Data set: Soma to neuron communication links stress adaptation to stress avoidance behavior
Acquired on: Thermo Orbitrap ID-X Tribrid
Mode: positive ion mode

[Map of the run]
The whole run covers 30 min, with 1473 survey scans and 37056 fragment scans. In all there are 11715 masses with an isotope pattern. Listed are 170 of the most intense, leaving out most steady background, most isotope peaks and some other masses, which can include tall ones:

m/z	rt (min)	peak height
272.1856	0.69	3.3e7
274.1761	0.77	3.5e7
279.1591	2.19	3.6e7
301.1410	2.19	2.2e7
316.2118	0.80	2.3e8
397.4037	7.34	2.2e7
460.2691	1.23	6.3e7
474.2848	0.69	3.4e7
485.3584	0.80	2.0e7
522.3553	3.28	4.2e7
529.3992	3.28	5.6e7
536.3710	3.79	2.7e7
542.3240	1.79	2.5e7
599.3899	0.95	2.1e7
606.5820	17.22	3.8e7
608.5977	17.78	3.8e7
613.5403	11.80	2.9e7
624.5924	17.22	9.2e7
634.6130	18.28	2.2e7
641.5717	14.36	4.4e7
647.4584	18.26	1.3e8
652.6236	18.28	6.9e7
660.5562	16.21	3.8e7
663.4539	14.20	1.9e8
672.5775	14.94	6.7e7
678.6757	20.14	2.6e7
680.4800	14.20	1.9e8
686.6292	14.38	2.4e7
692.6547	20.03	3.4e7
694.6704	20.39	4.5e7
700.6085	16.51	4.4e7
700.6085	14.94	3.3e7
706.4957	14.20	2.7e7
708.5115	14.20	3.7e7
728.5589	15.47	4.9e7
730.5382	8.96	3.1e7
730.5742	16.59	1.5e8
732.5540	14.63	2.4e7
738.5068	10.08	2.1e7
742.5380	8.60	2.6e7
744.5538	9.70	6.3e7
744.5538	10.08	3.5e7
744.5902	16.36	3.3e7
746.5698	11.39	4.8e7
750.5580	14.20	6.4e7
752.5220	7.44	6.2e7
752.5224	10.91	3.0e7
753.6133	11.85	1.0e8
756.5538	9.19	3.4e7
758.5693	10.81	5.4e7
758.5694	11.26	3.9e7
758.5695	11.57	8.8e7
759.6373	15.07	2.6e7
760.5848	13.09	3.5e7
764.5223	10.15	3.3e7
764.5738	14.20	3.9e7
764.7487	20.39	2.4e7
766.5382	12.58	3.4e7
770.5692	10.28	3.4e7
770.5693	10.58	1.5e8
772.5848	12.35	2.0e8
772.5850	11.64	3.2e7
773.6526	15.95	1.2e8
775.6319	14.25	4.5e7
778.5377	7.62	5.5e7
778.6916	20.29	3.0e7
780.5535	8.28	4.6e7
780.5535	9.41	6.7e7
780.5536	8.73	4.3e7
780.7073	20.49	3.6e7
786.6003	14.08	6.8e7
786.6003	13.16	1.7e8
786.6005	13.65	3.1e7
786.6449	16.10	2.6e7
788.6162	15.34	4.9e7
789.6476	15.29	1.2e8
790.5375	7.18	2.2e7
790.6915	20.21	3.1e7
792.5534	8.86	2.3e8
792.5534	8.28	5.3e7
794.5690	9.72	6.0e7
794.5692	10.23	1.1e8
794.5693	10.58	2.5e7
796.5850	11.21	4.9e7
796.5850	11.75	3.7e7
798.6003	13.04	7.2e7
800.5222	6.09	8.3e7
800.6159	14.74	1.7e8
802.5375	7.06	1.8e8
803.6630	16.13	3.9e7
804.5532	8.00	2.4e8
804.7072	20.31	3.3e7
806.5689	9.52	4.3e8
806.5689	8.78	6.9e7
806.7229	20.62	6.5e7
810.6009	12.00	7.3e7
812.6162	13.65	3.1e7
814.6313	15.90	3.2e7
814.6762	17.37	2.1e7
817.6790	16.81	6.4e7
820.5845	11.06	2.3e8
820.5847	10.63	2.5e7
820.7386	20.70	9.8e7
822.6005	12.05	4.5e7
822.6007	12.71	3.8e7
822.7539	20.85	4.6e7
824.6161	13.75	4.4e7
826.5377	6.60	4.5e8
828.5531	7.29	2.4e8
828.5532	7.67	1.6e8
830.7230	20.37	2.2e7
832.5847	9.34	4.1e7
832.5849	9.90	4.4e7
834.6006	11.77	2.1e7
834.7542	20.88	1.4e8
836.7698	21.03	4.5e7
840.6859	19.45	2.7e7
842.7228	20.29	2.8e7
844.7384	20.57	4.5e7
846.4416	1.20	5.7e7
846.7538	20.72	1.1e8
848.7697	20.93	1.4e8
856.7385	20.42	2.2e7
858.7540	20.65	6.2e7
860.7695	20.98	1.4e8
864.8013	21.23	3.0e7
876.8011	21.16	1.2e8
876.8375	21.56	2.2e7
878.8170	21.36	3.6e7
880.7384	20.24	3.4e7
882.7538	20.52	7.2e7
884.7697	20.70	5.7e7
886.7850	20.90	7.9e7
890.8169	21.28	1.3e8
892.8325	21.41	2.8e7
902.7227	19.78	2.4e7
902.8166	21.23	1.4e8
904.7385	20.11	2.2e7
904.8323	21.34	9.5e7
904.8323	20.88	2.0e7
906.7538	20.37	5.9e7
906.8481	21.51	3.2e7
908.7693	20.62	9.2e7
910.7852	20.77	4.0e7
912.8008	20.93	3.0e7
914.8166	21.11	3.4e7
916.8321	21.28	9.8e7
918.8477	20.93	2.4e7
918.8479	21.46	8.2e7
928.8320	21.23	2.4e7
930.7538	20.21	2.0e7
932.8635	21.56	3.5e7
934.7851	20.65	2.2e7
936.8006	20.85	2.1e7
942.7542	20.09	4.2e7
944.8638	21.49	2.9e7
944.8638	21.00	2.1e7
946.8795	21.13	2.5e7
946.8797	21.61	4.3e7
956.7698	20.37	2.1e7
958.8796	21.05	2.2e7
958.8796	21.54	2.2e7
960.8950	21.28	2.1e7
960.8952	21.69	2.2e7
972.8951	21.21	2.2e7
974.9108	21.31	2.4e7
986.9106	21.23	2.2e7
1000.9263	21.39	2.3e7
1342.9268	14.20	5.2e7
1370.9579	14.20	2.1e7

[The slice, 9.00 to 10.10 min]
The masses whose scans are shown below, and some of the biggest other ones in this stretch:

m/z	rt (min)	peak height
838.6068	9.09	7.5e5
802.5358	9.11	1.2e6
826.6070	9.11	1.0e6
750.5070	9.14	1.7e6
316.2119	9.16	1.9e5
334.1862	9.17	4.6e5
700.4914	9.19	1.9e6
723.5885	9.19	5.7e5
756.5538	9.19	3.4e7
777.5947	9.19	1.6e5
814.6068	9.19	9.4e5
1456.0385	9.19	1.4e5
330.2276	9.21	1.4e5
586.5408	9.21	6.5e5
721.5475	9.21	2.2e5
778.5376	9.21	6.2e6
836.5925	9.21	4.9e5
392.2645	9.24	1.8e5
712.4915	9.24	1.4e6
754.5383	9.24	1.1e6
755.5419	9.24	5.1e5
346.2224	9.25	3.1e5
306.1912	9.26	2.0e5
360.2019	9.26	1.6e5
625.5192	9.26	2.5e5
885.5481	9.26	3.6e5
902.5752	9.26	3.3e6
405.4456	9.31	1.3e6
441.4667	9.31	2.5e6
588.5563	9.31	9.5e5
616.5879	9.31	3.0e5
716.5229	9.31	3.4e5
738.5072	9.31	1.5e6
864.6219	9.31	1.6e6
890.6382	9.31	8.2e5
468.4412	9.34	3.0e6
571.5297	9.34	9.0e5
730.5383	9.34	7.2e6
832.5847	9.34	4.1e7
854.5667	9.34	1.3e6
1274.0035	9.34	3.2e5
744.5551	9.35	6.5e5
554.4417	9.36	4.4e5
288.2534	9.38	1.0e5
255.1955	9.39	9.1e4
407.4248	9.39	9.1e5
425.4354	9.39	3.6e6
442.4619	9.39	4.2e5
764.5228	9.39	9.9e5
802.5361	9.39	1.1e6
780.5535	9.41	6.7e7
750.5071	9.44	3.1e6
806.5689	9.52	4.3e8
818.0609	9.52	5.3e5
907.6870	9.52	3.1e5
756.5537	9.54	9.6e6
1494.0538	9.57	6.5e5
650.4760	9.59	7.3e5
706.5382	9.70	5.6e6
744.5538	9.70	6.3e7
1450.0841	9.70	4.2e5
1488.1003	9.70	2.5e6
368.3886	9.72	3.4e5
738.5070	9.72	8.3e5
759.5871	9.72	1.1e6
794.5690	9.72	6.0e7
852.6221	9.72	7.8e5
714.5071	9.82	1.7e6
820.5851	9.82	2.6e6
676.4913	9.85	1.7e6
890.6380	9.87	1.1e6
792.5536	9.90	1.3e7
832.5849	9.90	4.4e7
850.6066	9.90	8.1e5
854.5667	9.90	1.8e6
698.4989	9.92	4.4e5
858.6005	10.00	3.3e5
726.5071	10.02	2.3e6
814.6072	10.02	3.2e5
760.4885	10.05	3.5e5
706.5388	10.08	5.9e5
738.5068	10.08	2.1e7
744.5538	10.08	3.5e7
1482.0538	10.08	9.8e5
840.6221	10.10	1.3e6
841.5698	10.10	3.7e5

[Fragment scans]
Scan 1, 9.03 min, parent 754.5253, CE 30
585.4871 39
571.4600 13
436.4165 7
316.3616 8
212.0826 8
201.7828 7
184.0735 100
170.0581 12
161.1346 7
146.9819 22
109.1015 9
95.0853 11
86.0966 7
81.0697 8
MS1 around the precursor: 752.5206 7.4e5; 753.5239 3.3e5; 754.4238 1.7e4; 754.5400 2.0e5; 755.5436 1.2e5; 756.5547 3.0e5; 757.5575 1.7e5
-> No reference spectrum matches. No formula scored well. By mass alone: 95.0853 C7H11+, 86.0966 C5H12N+, 81.0697 C6H9+.

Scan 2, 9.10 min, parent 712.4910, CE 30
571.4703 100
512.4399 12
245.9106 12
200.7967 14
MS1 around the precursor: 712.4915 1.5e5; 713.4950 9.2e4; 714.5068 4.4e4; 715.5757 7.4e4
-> Tentative composition C39H71NO8P+. Class: Glycerophospholipids.
Assigned peaks:
571.4703 C37H63O4+

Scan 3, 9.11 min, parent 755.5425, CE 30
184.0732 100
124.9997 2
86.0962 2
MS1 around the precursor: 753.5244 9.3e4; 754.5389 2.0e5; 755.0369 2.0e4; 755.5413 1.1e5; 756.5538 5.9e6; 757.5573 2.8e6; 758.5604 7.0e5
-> [M+H]+ of C42H76NO8P; a weak lead is CCCCCC=CCC=CCC=CCC=CCCCC(=O)OCC(COP(=O)(O)OCCN(C)C)OC(=O)CCCCCCCCCCCCCC or something close to it. The selected precursor is its M+1 isotope peak.

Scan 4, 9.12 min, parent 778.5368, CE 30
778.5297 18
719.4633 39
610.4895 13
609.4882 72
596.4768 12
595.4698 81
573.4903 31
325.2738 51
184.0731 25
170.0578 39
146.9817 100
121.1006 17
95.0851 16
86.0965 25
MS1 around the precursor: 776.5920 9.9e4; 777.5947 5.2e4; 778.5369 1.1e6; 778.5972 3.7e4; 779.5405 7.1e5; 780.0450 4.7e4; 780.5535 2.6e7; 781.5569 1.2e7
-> C42H78NNaO8P+; most likely C42H78NO8P as [M+Na]+. No structure assigned. Class: Glycerophospholipids. This scan alone may not settle the call.
Assigned peaks:
86.0965 C5H12N+
95.0851 C7H11+
121.1006 C9H13+
146.9817 C2H5NaO4P+
325.2738 C20H37O3+
573.4903 C40H63NO+•
596.4768 C33H68NNaO4P+
609.4882 C40H65O4+
778.5297 precursor

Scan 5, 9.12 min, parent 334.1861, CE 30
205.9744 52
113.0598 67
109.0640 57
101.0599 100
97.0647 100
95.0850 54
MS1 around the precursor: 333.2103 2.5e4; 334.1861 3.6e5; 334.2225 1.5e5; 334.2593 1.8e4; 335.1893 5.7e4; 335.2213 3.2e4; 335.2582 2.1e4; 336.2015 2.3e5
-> Tentative composition C15H28NO7+. This scan alone may not settle the call.
Assigned peaks:
95.0850 C7H11+
97.0647 C6H9O+
101.0599 C5H9O2+
109.0640 C7H9O+
113.0598 C6H9O2+

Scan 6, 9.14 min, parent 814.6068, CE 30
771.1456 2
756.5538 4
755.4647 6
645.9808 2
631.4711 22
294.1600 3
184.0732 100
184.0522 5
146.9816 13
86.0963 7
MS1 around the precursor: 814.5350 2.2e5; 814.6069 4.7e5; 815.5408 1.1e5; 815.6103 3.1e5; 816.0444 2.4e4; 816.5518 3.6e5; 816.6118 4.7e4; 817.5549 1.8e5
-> Tentative composition C44H85N3O8P+. This ion alone may not settle the call.
Assigned peaks:
86.0963 C5H12N+
184.0732 C5H15NO4P+
756.5538 C42H79NO8P+ (loss of C2H6N2)

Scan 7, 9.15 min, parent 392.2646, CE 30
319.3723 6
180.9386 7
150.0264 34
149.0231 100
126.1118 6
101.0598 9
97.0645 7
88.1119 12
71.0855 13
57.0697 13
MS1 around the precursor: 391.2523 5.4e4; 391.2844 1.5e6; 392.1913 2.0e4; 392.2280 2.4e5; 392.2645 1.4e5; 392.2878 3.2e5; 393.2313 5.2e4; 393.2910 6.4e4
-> Tentative composition C19H38NO7+. The call may need more than this one scan. The spectrum may be mixed.
Assigned peaks:
57.0697 C4H9+
71.0855 C5H11+
97.0645 C6H9O+
101.0598 C5H9O2+
149.0231 C8H5O3+

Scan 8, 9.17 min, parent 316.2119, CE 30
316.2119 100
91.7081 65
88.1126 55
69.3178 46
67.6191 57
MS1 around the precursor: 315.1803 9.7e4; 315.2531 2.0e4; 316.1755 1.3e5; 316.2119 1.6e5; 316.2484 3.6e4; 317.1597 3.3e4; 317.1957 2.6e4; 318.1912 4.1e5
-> Tentative composition C16H30NO5+. This scan alone may not settle the call. Some main peaks are unassigned, so the spectrum may be mixed. The spectrum may be mixed.

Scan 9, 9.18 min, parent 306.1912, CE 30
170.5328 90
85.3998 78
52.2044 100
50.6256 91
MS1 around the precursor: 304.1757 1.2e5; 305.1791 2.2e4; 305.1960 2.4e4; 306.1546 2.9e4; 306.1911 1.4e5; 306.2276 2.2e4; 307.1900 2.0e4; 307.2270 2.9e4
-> Tentative composition C14H28NO6+. This scan alone may not settle the call. Some main peaks are unassigned, so the spectrum may be mixed.

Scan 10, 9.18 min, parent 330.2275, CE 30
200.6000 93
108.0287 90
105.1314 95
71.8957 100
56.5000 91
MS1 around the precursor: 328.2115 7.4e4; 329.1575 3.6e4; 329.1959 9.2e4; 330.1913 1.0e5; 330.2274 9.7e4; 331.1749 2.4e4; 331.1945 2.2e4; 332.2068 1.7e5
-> Tentative composition C17H32NO5+. This scan alone may not settle the call. Some main peaks are unassigned, so the spectrum may be mixed. The spectrum may be mixed.

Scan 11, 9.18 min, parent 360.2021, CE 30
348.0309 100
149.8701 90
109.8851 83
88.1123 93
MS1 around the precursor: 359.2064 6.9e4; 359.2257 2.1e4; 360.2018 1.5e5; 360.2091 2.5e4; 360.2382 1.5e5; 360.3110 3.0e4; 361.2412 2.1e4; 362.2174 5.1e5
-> Tentative composition C17H30NO7+. This ion alone may not settle the call. Some main peaks are unassigned, so the spectrum may be mixed. The spectrum may be mixed.

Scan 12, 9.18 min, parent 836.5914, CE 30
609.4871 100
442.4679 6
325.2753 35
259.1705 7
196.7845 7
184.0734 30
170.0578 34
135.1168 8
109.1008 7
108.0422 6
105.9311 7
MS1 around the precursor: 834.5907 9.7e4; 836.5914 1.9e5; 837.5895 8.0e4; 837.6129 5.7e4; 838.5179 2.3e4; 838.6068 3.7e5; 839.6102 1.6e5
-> Tentatively the lipid PC 36:2;O3 (C44H84NO11P, [M+H]+). The selected precursor is its M+2 isotope peak.

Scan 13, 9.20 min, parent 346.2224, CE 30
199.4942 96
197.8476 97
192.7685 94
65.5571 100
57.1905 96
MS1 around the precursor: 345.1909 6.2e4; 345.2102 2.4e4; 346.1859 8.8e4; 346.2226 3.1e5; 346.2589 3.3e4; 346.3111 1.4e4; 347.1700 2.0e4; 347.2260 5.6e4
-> Tentative composition C17H32NO6+. This scan alone may not settle the call. Some main peaks are unassigned, so the spectrum may be mixed.

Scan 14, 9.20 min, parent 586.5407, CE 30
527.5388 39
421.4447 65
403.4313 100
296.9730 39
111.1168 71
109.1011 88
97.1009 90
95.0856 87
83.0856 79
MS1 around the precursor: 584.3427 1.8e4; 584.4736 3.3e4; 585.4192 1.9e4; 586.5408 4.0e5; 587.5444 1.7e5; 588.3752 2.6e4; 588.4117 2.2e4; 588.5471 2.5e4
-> C35H72NO5+; most likely C35H68O5 as [M+NH4]+. No structure assigned.
Assigned peaks:
83.0856 C6H11+
95.0856 C7H11+
97.1009 C7H13+
109.1011 C8H13+
111.1168 C8H15+
527.5388 C34H71O3+ (loss of CHNO2)

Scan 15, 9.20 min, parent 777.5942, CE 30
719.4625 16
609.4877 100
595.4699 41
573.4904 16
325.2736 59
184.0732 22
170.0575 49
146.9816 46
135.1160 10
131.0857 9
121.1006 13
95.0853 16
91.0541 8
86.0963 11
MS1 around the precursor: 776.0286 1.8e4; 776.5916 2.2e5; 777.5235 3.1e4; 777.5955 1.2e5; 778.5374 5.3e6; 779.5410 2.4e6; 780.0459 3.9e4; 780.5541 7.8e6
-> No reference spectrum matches. No formula scored well. By mass alone: 131.0857 C10H11+, 121.1006 C9H13+, 95.0853 C7H11+, 91.0541 C7H7+, 86.0963 C5H12N+.

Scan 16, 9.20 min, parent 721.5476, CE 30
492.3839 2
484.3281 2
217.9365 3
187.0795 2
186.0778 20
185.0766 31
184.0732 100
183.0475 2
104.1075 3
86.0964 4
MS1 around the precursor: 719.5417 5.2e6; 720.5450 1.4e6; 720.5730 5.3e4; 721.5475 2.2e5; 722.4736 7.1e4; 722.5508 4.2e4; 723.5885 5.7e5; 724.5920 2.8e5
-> Tentative composition C38H78N2O8P+. This scan alone may not settle the call.
Assigned peaks:
86.0964 C5H12N+
184.0732 C5H15NO4P+

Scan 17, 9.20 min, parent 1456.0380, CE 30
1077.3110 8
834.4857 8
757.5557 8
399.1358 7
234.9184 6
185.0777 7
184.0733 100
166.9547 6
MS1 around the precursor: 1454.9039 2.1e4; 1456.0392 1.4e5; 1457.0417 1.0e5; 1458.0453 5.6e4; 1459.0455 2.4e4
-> Likely the lipid PC 32:3 (C40H74NO8P, [2M+H]+). This ion alone may not settle the call.
Assigned peaks:
184.0733 C5H15NO4P+

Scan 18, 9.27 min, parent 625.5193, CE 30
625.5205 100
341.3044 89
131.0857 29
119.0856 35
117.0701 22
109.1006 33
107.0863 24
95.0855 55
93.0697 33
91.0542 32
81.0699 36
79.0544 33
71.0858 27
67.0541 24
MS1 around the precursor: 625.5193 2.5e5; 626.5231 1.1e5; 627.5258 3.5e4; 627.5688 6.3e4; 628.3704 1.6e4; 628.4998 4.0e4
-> Tentative composition C41H69O4+.
Assigned peaks:
67.0541 C5H7+
71.0858 C5H11+
79.0544 C6H7+
81.0699 C6H9+
91.0542 C7H7+
93.0697 C7H9+
95.0855 C7H11+
107.0863 C8H11+
109.1006 C8H13+
117.0701 C9H9+
119.0856 C9H11+
131.0857 C10H11+
341.3044 C21H41O3+
625.5205 precursor

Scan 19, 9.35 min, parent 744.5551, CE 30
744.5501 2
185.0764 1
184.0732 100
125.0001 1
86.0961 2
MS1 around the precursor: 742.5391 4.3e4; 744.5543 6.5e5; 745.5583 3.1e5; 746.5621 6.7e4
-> C41H79NO8P+; most likely C41H78NO8P as [M+H]+. No structure assigned. Class: Glycerophospholipids.
Assigned peaks:
184.0732 C5H15NO4P+
744.5501 precursor

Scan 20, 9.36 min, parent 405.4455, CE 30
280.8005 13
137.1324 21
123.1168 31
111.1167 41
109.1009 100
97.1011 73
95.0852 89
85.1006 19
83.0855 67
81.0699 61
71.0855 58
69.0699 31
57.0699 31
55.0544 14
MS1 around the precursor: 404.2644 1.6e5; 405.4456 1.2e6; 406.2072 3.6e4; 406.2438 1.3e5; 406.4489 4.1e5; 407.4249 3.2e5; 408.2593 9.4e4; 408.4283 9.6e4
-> Tentative composition C29H57+.
Assigned peaks:
55.0544 C4H7+
57.0699 C4H9+
69.0699 C5H9+
71.0855 C5H11+
81.0699 C6H9+
83.0855 C6H11+
85.1006 C6H13+
95.0852 C7H11+
97.1011 C7H13+
109.1009 C8H13+
111.1167 C8H15+
123.1168 C9H15+
137.1324 C10H17+

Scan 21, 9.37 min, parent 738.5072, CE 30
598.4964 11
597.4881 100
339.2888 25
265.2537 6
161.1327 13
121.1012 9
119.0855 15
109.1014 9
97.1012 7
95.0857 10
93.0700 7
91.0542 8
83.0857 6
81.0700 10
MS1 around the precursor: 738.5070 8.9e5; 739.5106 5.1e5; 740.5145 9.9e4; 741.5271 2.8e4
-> [M+H]+ of PE 36:5, C41H72NO8P (rule-based lipid annotation).
Assigned peaks:
81.0700 C6H9+
83.0857 C6H11+
91.0542 C7H7+
93.0700 C7H9+
95.0857 C7H11+
97.1012 C7H13+
109.1014 C8H13+
119.0855 C9H11+
121.1012 C9H13+
161.1327 C12H17+
339.2888 C21H39O3+
597.4881 C39H65O4+
598.4964 C35H69NO4P+

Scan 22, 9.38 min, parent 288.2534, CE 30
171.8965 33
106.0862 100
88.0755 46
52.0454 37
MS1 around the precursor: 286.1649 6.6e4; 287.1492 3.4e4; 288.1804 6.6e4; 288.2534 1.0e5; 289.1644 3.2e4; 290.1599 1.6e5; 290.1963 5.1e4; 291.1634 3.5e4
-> C16H34NO3+; most likely C16H33NO3 as [M+H]+. No structure assigned.
Ranked candidates for C16H33NO3 [M+H]+:
Lauryl diethanolamide, CCCCCCCCCCCC(=O)N(CCO)CCO: 0.32
not listed: 0.68
Assigned peaks:
88.0755 C4H10NO+
106.0862 C4H12NO2+

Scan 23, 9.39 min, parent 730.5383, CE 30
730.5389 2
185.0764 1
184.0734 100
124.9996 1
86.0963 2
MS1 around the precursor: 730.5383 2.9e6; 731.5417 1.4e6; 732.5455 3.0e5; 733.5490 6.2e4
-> The ion is C40H77NO8P+. Class: Glycerophospholipids.
Assigned peaks:
184.0734 C5H15NO4P+
730.5389 precursor

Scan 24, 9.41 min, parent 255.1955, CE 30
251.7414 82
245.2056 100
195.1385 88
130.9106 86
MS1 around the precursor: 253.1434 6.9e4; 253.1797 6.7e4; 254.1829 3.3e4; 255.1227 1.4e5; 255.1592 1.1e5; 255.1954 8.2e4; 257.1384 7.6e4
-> Tentative composition C15H27O3+. Some main peaks are unassigned, so the spectrum may be mixed. The spectrum may be mixed.

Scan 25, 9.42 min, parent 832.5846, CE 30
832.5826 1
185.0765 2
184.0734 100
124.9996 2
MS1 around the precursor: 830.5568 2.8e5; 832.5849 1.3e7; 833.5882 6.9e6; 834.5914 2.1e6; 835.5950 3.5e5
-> C48H83NO8P+; most likely C48H82NO8P as [M+H]+. No structure assigned. Class: Glycerophospholipids.
Assigned peaks:
184.0734 C5H15NO4P+
832.5826 precursor

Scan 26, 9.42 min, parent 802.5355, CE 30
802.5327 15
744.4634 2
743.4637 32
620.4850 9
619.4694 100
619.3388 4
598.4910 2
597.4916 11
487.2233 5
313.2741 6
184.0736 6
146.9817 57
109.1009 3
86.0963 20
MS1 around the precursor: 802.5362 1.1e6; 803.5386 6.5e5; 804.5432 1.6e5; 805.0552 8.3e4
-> C44H78NNaO8P+; most likely C44H78NO8P as [M+Na]+. No structure assigned. Class: Glycerophospholipids.
Assigned peaks:
86.0963 C5H12N+
146.9817 C2H5NaO4P+
313.2741 C19H37O3+
802.5327 precursor

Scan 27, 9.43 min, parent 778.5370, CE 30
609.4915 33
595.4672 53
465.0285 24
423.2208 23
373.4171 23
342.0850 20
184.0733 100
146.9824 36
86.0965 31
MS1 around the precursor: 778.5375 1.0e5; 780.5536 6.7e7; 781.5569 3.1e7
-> The ion is C42H78NNaO8P+. Class: Glycerophospholipids. This ion alone may not settle the call.
Assigned peaks:
86.0965 C5H12N+
146.9824 C2H5NaO4P+

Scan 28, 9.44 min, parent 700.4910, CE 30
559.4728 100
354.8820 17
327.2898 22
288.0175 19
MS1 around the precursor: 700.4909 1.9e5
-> The ion is C38H71NO8P+. Class: Glycerophospholipids.
Assigned peaks:
327.2898 C20H39O3+
559.4728 C36H63O4+

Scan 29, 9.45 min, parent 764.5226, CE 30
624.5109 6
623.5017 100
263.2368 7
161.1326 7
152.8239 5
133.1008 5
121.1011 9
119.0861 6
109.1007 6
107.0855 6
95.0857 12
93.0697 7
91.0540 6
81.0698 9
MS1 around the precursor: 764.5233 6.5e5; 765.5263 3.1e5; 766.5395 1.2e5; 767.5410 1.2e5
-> phosphatidylethanolamine; PE 38:6; C43H74NO8P; [M+H]+.
Assigned peaks:
81.0698 C6H9+
91.0540 C7H7+
93.0697 C7H9+
95.0857 C7H11+
107.0855 C8H11+
109.1007 C8H13+
119.0861 C9H11+
121.1011 C9H13+
133.1008 C10H13+
161.1326 C12H17+
263.2368 C18H31O+
623.5017 C41H67O4+
624.5109 C37H71NO4P+

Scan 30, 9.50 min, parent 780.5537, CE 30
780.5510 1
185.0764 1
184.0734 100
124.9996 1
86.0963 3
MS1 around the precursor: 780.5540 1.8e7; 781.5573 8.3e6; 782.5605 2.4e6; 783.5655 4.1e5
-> Comes out with scan 26, and the two masses fit one molecule, C44H78NO8P, as [M+Na]+ there and [M+H]+ here. That would make the ion C44H79NO8P+.
Assigned peaks:
184.0734 C5H15NO4P+
780.5510 precursor

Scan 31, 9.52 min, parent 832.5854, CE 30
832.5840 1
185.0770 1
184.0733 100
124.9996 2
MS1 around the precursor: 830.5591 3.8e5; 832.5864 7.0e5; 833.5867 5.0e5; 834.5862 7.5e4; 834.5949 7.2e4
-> C48H83NO8P+; most likely C48H82NO8P as [M+H]+. No structure assigned. Class: Glycerophospholipids.
Assigned peaks:
184.0733 C5H15NO4P+
832.5840 precursor

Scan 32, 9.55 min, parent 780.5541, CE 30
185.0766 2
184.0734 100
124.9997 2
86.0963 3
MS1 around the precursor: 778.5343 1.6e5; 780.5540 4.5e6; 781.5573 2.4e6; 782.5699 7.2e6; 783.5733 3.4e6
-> Appears at about the same time as scan 26, and together they fit one molecule, C44H78NO8P, as [M+Na]+ there and [M+H]+ here. That would make the ion C44H79NO8P+.
Assigned peaks:
184.0734 C5H15NO4P+

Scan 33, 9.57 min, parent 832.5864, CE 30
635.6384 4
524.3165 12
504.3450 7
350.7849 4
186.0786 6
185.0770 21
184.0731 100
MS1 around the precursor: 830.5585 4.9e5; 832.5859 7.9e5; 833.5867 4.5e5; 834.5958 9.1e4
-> PC 40:7, C48H82NO8P, [M+H]+; phosphatidylcholine by its class-specific fragments.
Assigned peaks:
184.0731 C5H15NO4P+
504.3450 C26H51NO6P+

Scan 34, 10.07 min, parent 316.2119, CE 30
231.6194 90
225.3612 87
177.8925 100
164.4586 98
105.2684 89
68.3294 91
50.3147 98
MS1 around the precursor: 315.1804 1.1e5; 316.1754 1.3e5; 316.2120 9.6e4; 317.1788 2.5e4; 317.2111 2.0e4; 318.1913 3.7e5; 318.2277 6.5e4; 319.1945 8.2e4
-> Tentative composition C16H30NO5+. This scan alone may not settle the call. Some main peaks are unassigned, so the spectrum may be mixed. The spectrum may be mixed.

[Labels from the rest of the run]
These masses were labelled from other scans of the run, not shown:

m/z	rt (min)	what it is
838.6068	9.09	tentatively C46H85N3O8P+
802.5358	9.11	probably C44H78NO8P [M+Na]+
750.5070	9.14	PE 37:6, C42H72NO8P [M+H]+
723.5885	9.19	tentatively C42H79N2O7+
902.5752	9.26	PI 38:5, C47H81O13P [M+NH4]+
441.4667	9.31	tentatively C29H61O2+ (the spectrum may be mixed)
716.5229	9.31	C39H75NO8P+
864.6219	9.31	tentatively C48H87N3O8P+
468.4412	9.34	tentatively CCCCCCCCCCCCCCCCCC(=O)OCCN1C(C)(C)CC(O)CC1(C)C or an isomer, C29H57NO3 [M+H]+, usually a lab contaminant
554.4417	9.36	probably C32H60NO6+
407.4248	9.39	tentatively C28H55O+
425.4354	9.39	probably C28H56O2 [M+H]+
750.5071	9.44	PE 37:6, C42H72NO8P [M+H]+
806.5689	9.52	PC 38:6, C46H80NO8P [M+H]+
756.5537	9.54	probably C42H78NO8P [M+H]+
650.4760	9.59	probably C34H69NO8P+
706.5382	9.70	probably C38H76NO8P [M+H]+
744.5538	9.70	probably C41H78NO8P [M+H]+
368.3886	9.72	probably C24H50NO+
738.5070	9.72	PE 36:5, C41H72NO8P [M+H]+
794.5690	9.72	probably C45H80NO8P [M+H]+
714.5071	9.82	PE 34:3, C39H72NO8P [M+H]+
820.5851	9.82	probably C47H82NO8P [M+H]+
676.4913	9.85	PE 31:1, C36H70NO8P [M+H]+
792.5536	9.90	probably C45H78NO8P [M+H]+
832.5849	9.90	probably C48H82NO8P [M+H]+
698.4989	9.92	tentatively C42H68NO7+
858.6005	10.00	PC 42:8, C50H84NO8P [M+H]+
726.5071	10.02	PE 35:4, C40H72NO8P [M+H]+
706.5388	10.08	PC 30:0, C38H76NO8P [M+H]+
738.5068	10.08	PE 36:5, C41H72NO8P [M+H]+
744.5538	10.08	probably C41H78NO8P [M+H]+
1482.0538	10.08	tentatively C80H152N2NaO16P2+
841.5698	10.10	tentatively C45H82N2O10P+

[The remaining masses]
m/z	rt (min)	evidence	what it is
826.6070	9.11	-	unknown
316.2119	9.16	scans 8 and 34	tentatively C16H30NO5+ (the spectrum may be mixed)
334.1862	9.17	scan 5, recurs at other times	tentatively C15H28NO7+ (perhaps background, or a peak's tail)
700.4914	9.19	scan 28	C38H71NO8P+
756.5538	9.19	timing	probably [M+H]+ of the molecule that gives 778.5376 (C42H78NO8P)
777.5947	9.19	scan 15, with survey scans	probably an isotope peak of 776.5916
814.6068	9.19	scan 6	tentatively C44H85N3O8P+
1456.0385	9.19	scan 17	likely PC 32:3, C40H74NO8P [2M+H]+
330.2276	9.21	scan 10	tentatively C17H32NO5+ (the spectrum may be mixed)
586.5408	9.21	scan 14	probably C35H68O5 [M+NH4]+
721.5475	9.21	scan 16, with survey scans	probably an isotope peak of 718.5382, and not the ion that its scan alone suggests
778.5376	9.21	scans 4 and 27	probably C42H78NO8P [M+Na]+
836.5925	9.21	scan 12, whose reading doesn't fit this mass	unknown
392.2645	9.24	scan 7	tentatively C19H38NO7+ (the spectrum may be mixed)
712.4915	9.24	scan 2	tentatively C39H71NO8P+
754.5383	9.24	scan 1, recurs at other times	unknown (perhaps background, or a peak's tail)
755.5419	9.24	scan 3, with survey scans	probably an isotope peak of 754.5383
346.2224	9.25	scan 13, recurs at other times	tentatively C17H32NO6+ (the spectrum may be mixed) (perhaps background, or a peak's tail)
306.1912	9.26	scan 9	tentatively C14H28NO6+ (the spectrum may be mixed)
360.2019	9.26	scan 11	tentatively C17H30NO7+ (the spectrum may be mixed)
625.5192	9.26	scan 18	tentatively C41H69O4+
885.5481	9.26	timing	probably [M+H]+ of the molecule that gives 902.5752 (PI 38:5)
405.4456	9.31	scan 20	tentatively C29H57+
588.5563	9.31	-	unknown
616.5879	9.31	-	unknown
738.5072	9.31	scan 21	PE 36:5, C41H72NO8P [M+H]+
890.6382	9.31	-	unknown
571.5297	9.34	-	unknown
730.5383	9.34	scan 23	C40H77NO8P+
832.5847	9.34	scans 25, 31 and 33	PC 40:7, C48H82NO8P [M+H]+
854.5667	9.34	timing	probably [M+Na]+ of the molecule that gives 832.5847 (PC 40:7)
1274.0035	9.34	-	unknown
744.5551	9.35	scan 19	probably C41H78NO8P [M+H]+
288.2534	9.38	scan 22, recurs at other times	probably C16H33NO3 [M+H]+ (perhaps background, or a peak's tail)
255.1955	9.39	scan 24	tentatively C15H27O3+ (the spectrum may be mixed)
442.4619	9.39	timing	probably [M+NH4]+ of the molecule that gives 425.4354 (C28H56O2)
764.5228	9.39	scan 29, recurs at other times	PE 38:6, C43H74NO8P [M+H]+ (perhaps background, or a peak's tail)
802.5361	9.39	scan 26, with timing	probably [M+Na]+ of the molecule that gives 780.5535 (C44H78NO8P)
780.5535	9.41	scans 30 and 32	probably C44H78NO8P [M+H]+
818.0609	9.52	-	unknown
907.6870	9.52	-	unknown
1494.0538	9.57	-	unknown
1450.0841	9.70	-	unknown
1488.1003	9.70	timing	probably [2M+H]+ of the molecule that gives 744.5538 (C41H78NO8P)
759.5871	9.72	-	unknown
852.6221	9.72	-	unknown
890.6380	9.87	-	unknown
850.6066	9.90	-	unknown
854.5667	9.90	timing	probably [M+Na]+ of the molecule that gives 832.5849 (C48H82NO8P)
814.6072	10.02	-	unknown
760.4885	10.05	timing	probably [M+Na]+ of the molecule that gives 738.5068 (PE 36:5)
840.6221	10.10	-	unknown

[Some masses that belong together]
- At 9.21 min, 2 masses probably come from one molecule, C42H78NO8P: 778.5376 [M+Na]+ and 756.5538 [M+H]+.
- At 9.26 min, 2 masses probably come from one molecule, PI 38:5 (C47H81O13P): 902.5752 [M+NH4]+ and 885.5481 [M+H]+.
- At 9.34 min, 2 masses probably come from one molecule, PC 40:7 (C48H82NO8P): 832.5847 [M+H]+ and 854.5667 [M+Na]+.
- At 9.39 min, 2 masses probably come from one molecule, C28H56O2: 425.4354 [M+H]+ and 442.4619 [M+NH4]+.
- At 9.41 min, 2 masses probably come from one molecule, C44H78NO8P: 780.5535 [M+H]+ and 802.5361 [M+Na]+.
- At 9.70 min, 2 masses probably come from one molecule, C41H78NO8P: 744.5538 [M+H]+ and 1488.1003 [2M+H]+.
- At 9.90 min, 2 masses probably come from one molecule, C48H82NO8P: 832.5849 [M+H]+ and 854.5667 [M+Na]+.
- At 10.08 min, 2 masses probably come from one molecule, PE 36:5 (C41H72NO8P): 738.5068 [M+H]+ and 760.4885 [M+Na]+.